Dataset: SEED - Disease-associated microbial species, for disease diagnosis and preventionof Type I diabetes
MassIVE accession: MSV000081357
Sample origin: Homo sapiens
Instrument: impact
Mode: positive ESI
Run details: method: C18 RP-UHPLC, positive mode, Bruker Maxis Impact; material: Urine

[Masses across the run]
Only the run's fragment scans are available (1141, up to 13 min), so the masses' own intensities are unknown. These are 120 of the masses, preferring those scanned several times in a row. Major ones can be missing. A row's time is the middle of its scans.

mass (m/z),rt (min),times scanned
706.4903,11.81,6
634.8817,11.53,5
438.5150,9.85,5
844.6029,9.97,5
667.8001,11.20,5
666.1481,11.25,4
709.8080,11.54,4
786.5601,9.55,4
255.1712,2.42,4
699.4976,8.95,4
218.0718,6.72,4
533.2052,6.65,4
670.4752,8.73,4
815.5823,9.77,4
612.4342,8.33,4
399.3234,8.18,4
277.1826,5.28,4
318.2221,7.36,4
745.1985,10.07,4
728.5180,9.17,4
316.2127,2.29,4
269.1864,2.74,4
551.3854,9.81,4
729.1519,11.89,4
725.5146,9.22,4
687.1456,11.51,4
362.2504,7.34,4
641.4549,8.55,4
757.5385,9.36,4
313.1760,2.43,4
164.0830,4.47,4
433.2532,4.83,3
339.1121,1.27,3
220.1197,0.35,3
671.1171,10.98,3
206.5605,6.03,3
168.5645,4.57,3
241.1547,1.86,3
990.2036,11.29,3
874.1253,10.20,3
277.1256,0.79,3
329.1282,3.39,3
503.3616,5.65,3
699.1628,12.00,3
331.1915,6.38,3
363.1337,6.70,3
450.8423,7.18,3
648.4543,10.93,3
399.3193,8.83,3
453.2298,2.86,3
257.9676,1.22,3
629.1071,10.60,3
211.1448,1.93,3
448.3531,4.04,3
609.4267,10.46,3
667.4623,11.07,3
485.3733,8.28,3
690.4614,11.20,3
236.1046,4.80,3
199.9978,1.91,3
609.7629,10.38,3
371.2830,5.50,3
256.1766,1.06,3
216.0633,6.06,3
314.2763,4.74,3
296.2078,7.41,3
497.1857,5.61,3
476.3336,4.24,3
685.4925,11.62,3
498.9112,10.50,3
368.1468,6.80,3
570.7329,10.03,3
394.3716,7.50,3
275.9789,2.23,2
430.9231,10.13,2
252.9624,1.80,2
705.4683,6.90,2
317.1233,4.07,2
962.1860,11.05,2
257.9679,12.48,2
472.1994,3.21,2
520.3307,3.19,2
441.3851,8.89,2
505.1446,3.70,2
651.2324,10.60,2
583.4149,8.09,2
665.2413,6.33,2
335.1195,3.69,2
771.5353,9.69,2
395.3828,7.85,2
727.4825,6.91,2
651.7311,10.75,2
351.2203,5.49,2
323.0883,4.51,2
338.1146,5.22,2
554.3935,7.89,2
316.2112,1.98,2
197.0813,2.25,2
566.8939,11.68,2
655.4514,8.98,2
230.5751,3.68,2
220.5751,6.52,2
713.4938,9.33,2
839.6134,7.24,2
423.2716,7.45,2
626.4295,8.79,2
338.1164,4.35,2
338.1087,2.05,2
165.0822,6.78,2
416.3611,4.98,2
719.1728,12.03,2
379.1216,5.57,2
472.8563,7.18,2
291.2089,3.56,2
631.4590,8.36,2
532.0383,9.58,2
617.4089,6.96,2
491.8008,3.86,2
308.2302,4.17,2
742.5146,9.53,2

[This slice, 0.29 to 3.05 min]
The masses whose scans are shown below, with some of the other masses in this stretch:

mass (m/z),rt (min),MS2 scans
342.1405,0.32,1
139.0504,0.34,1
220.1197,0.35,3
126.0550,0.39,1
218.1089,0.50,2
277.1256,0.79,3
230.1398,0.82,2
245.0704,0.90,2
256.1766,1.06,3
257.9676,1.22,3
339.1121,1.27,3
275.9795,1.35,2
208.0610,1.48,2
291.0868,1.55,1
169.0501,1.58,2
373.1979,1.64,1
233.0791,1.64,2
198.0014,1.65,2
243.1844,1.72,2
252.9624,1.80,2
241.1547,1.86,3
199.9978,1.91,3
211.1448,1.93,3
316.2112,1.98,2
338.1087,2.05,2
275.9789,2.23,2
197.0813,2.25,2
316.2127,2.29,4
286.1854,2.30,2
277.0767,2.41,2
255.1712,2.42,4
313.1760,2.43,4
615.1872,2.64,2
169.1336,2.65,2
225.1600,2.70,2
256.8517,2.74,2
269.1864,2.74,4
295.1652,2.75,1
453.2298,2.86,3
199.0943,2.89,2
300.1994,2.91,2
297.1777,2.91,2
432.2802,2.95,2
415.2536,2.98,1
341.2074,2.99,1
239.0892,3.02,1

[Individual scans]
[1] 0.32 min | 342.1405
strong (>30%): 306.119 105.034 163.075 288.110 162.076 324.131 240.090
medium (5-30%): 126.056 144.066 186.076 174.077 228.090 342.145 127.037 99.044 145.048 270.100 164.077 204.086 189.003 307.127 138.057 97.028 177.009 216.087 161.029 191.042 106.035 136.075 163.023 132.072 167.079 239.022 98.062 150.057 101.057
C12H24NO10+; most likely C12H23NO10 as [M+H]+. No structure assigned. (p = 0.96).
Chance of each structure for C12H23NO10 [M+H]+: O=C(CNC1C(O)OC(CO)C(O)C1O)C(O)C(O)C(O)CO, p=0.15; O=CC(NCC(=O)C(O)C(O)C(O)CO)C(O)C(O)C(O)CO (in silico), p=0.04; other, p=0.81
Peaks: 97.028 C5H5O2+; 98.062 C5H8NO+; 99.044 C5H7O2+; 105.034 C7H5O+; 126.056 C6H8NO2+; 127.037 C6H7O3+; 136.075 C8H10NO+; 144.066 C6H10NO3+; 145.048 C6H9O4+; 150.057 C8H8NO2+; 162.076 C6H12NO4+; 163.023 C5H7O6+; 163.075 C10H11O2+; 174.077 C7H12NO4+; 186.076 C8H12NO4+; 204.086 C8H14NO5+; 216.087 C9H14NO5+; 240.090 C11H14NO5+; 270.100 C12H16NO6+; 288.110 C12H18NO7+; 306.119 C12H20NO8+; 324.131 C12H22NO9+

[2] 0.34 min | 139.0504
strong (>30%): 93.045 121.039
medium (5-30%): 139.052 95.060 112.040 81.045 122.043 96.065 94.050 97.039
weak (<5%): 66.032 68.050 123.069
[M+H]+, C6H6N2O2, O=C(O)C=Cc1c[nH]cn1, Urocanic acid [level 2].
Peaks: 93.045 C5H5N2+; 95.060 C5H7N2+; 97.039 C4H5N2O+; 121.039 C6H5N2O+; 139.052 precursor

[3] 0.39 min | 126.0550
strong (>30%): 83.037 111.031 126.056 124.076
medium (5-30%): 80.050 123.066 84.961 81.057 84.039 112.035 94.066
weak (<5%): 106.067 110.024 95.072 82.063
C6H8NO2+; most likely C6H7NO2 as [M+H]+. No structure assigned. (p = 0.97).
Peaks: 80.050 C5H6N+; 126.056 precursor

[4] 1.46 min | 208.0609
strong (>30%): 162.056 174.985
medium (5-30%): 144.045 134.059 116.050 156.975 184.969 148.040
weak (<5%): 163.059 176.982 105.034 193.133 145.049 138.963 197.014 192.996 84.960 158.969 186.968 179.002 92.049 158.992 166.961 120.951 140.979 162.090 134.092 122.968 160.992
C10H10NO4+; most likely C10H9NO4 as [M+H]+. No structure assigned. This scan alone may not settle the call. (p = 0.93).
Chance of each structure for C10H9NO4 [M+H]+: 2-(7-hydroxy-2-oxo-1,3-dihydroindol-3-yl)acetic acid, O=C(O)CC1C(=O)Nc2c(O)cccc21, p=0.12; 2-(6-hydroxy-2-oxo-1,3-dihydroindol-3-yl)acetic acid, O=C(O)CC1C(=O)Nc2cc(O)ccc21, p=0.04; 2-(5-hydroxy-2-oxo-1,3-dihydroindol-3-yl)acetic acid, O=C(O)CC1C(=O)Nc2ccc(O)cc21 (in silico), p=0.03; other, p=0.81
Peaks: 105.034 C7H5O+; 116.050 C8H6N+; 134.059 C8H8NO+; 144.045 C9H6NO+; 148.040 C8H6NO2+; 162.056 C9H8NO2+

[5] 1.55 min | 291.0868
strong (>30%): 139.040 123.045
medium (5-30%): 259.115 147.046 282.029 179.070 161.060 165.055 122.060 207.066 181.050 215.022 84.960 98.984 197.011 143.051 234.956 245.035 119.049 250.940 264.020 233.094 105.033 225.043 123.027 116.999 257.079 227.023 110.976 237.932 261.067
C15H15O6+; most likely C15H14O6 as [M+H]+. No structure assigned. (p = 0.94).
Chance of each structure for C15H14O6 [M+H]+: epicatechin, Oc1cc(O)c2c(c1)OC(c1ccc(O)c(O)c1)C(O)C2, p=0.36; 3`,4,4`,5,7-Pentahydroxyflavan, Oc1cc(O)c2c(c1)OC(c1ccc(O)c(O)c1)CC2O, p=0.06; other, p=0.58
Peaks: 105.033 C7H5O+; 119.049 C8H7O+; 123.045 C7H7O2+; 139.040 C7H7O3+; 147.046 C9H7O2+; 161.060 C10H9O2+; 165.055 C9H9O3+; 179.070 C10H11O3+; 181.050 C9H9O4+; 207.066 C11H11O4+

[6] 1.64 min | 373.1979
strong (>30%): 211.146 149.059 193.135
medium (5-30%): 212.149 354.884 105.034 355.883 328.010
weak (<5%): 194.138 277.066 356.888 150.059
Tentative composition C17H29N2O7+. (p = 0.61).
Peaks: 105.034 C7H5O+; 149.059 C9H9O2+; 193.135 C11H17N2O+; 211.146 C11H19N2O2+

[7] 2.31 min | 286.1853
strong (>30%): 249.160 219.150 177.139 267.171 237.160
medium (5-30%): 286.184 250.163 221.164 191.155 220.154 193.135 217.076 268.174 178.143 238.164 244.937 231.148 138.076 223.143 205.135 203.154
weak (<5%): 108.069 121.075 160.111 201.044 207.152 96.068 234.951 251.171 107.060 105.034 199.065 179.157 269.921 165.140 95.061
No annotation.

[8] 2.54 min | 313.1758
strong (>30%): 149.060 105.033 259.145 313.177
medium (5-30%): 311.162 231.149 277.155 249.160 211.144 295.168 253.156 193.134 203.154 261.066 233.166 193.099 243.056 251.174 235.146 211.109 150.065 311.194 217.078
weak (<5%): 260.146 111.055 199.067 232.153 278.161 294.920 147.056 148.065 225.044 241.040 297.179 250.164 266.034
Composition C15H25N2O5+; not identified further. (p = 0.95).
Peaks: 105.033 C7H5O+; 111.055 C5H7N2O+; 149.060 C9H9O2+; 193.099 C10H13N2O2+; 193.134 C11H17N2O+; 203.154 C13H19N2+; 211.109 C10H15N2O3+; 211.144 C11H19N2O2+; 231.149 C14H19N2O+; 233.166 C14H21N2O+; 235.146 C13H19N2O2+; 249.160 C14H21N2O2+; 251.174 C14H23N2O2+; 253.156 C13H21N2O3+; 259.145 C15H19N2O2+; 277.155 C15H21N2O3+; 295.168 C15H23N2O4+; 313.177 precursor

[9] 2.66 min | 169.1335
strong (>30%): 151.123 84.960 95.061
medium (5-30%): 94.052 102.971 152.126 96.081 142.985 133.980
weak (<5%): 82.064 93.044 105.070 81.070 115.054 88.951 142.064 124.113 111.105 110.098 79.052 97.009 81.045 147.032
C9H17N2O+; most likely C9H16N2O as [M+H]+. No structure assigned. (p = 0.98).
Chance of each structure for C9H16N2O [M+H]+: (2-pentyl-1H-imidazol-5-yl)methanol, CCCCCc1ncc(CO)[nH]1, p=0.49; (5-pentyl-1H-imidazol-2-yl)methanol, CCCCCc1cnc(CO)[nH]1, p=0.08; [2-(3-methylbutyl)-1H-imidazol-5-yl]methanol, CC(C)CCc1ncc(CO)[nH]1, p=0.03; other, p=0.40
Peaks: 81.070 C6H9+; 82.064 C5H8N+; 95.061 C5H7N2+; 96.081 C6H10N+; 105.070 C8H9+; 151.123 C9H15N2+

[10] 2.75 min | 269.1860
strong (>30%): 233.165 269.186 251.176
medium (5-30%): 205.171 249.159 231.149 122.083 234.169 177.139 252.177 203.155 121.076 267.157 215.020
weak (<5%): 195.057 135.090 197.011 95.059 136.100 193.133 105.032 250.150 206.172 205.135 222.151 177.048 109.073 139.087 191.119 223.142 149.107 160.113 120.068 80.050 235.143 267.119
Tentative composition C14H25N2O3+. (p = 0.60).
Peaks: 95.059 C5H7N2+; 121.076 C7H9N2+; 122.083 C4H12NO3+; 177.139 C11H17N2+; 203.155 C13H19N2+; 205.171 C13H21N2+; 233.165 C14H21N2O+; 251.176 C14H23N2O2+; 269.186 precursor

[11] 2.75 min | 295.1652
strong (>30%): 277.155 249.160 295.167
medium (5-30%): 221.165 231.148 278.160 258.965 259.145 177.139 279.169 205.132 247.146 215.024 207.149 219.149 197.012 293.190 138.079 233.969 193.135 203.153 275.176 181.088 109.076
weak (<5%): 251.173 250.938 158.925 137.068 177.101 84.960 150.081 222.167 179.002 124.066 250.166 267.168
C15H23N2O4+; most likely C15H22N2O4 as [M+H]+. No structure assigned. (p = 0.86).
Peaks: 109.076 C6H9N2+; 177.101 C10H13N2O+; 177.139 C11H17N2+; 181.088 C10H13O3+; 193.135 C11H17N2O+; 203.153 C13H19N2+; 207.149 C12H19N2O+; 219.149 C13H19N2O+; 221.165 C13H21N2O+; 231.148 C14H19N2O+; 247.146 C14H19N2O2+; 249.160 C14H21N2O2+; 259.145 C15H19N2O2+; 267.168 C14H23N2O3+; 277.155 C15H21N2O3+; 295.167 precursor

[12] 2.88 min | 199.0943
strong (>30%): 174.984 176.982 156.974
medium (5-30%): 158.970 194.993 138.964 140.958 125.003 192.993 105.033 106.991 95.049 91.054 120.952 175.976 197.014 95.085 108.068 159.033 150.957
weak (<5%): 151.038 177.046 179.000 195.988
Tentative composition C10H15O4+. This scan alone may not settle the call. Much of the strong signal is not assigned to this ion.

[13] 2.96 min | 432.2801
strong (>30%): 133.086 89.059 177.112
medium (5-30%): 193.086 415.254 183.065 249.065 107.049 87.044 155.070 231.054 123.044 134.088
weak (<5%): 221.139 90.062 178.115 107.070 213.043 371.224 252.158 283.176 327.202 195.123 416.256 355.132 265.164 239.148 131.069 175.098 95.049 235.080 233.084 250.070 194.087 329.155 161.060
Likely Nonaethylene glycol, OCCOCCOCCOCCOCCOCCOCCOCCOCCO (C18H38O10, [M+NH4]+). (p = 0.85).
Chance of each structure for C18H38O10 [M+NH4]+: Nonaethylene glycol, OCCOCCOCCOCCOCCOCCOCCOCCOCCO, p=0.85; other, p=0.15
Peaks: 87.044 C4H7O2+; 89.059 C4H9O2+; 107.049 C7H7O+; 123.044 C7H7O2+; 133.086 C6H13O3+; 155.070 C8H11O3+; 177.112 C8H17O4+; 183.065 C9H11O4+; 193.086 C11H13O3+; 221.139 C10H21O5+; 415.254 C18H39O10+

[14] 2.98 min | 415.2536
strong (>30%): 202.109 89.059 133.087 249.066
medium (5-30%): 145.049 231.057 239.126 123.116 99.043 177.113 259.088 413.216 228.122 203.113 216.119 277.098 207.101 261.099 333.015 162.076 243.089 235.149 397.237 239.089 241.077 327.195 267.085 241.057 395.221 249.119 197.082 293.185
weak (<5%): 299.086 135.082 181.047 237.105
Elutes with scan 13, and the two masses fit one molecule, C18H38O10, as [M+NH4]+ there and [M+H]+ here. So this ion is probably C18H39O10+.

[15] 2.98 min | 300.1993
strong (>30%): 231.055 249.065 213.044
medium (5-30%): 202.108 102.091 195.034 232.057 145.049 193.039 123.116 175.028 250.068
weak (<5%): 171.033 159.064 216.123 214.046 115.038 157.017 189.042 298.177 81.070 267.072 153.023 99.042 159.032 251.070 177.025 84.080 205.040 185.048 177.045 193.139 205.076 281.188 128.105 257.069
Tentative composition C12H30NO7+. This spectrum alone may not be enough to confirm it. Much of the strong signal is not assigned to this ion.

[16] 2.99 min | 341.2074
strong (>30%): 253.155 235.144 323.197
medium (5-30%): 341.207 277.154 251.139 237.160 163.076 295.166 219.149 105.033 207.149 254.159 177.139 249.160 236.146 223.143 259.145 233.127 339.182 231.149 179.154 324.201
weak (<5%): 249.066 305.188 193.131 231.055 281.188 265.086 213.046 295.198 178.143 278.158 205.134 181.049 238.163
Tentative composition C17H29N2O5+. (p = 0.79).
Peaks: 105.033 C7H5O+; 163.076 C10H11O2+; 177.139 C11H17N2+; 179.154 C11H19N2+; 207.149 C12H19N2O+; 219.149 C13H19N2O+; 223.143 C12H19N2O2+; 231.149 C14H19N2O+; 235.144 C13H19N2O2+; 237.160 C13H21N2O2+; 249.160 C14H21N2O2+; 251.139 C13H19N2O3+; 253.155 C13H21N2O3+; 259.145 C15H19N2O2+; 277.154 C15H21N2O3+; 295.166 C15H23N2O4+; 305.188 C17H25N2O3+; 323.197 C17H27N2O4+; 341.207 precursor

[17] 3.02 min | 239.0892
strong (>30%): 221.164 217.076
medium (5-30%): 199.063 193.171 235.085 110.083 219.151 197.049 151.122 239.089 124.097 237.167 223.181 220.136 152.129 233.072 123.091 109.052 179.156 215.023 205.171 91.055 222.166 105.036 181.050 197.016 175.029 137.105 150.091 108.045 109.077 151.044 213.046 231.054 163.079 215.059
Tentative composition C8H19N2O2S2+. This scan alone may not settle the call. Much of the strong signal is not assigned to this ion.

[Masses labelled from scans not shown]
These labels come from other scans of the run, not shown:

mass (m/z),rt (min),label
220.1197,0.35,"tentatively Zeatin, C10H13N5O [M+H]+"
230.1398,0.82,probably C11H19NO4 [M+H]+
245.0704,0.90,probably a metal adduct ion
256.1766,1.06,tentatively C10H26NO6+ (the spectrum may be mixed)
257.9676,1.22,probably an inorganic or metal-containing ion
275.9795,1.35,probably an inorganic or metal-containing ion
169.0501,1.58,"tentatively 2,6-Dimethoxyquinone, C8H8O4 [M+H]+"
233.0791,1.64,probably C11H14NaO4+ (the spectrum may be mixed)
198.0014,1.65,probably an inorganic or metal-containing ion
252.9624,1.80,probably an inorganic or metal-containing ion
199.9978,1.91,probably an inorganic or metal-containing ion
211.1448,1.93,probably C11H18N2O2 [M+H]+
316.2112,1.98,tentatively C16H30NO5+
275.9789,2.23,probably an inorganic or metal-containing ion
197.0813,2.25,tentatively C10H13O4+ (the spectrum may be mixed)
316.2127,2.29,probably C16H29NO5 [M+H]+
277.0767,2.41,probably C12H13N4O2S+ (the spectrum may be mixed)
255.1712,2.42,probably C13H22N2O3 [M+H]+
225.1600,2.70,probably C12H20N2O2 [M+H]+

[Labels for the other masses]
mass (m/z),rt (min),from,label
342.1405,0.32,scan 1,probably C12H23NO10 [M+H]+
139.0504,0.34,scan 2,"putatively Urocanic acid, C6H6N2O2 [M+H]+"
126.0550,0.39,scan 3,probably C6H7NO2 [M+H]+
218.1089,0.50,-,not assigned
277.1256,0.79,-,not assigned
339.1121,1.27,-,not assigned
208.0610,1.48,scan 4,probably C10H9NO4 [M+H]+
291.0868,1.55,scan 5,probably C15H14O6 [M+H]+
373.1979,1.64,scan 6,tentatively C17H29N2O7+
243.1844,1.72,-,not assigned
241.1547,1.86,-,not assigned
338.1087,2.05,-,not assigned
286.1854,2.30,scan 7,not assigned
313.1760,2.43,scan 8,C15H25N2O5+
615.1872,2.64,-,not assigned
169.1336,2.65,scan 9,probably C9H16N2O [M+H]+
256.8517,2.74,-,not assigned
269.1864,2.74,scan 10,tentatively C14H25N2O3+
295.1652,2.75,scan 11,probably C15H22N2O4 [M+H]+
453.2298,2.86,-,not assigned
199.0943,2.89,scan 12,tentatively C10H15O4+ (the spectrum may be mixed)
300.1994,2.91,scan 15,tentatively C12H30NO7+ (the spectrum may be mixed)
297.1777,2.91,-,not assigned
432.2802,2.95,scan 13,"likely Nonaethylene glycol, C18H38O10 [M+NH4]+, usually a lab contaminant"
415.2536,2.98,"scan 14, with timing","probably [M+H]+ of the molecule that gives 432.2802 (likely Nonaethylene glycol), usually a lab contaminant"
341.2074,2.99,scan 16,tentatively C17H29N2O5+
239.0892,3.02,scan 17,tentatively C8H19N2O2S2+ (the spectrum may be mixed)

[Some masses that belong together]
- At 2.95 min, 2 masses probably come from one molecule, likely Nonaethylene glycol (C18H38O10), usually a lab contaminant: 432.2802 [M+NH4]+ and 415.2536 [M+H]+.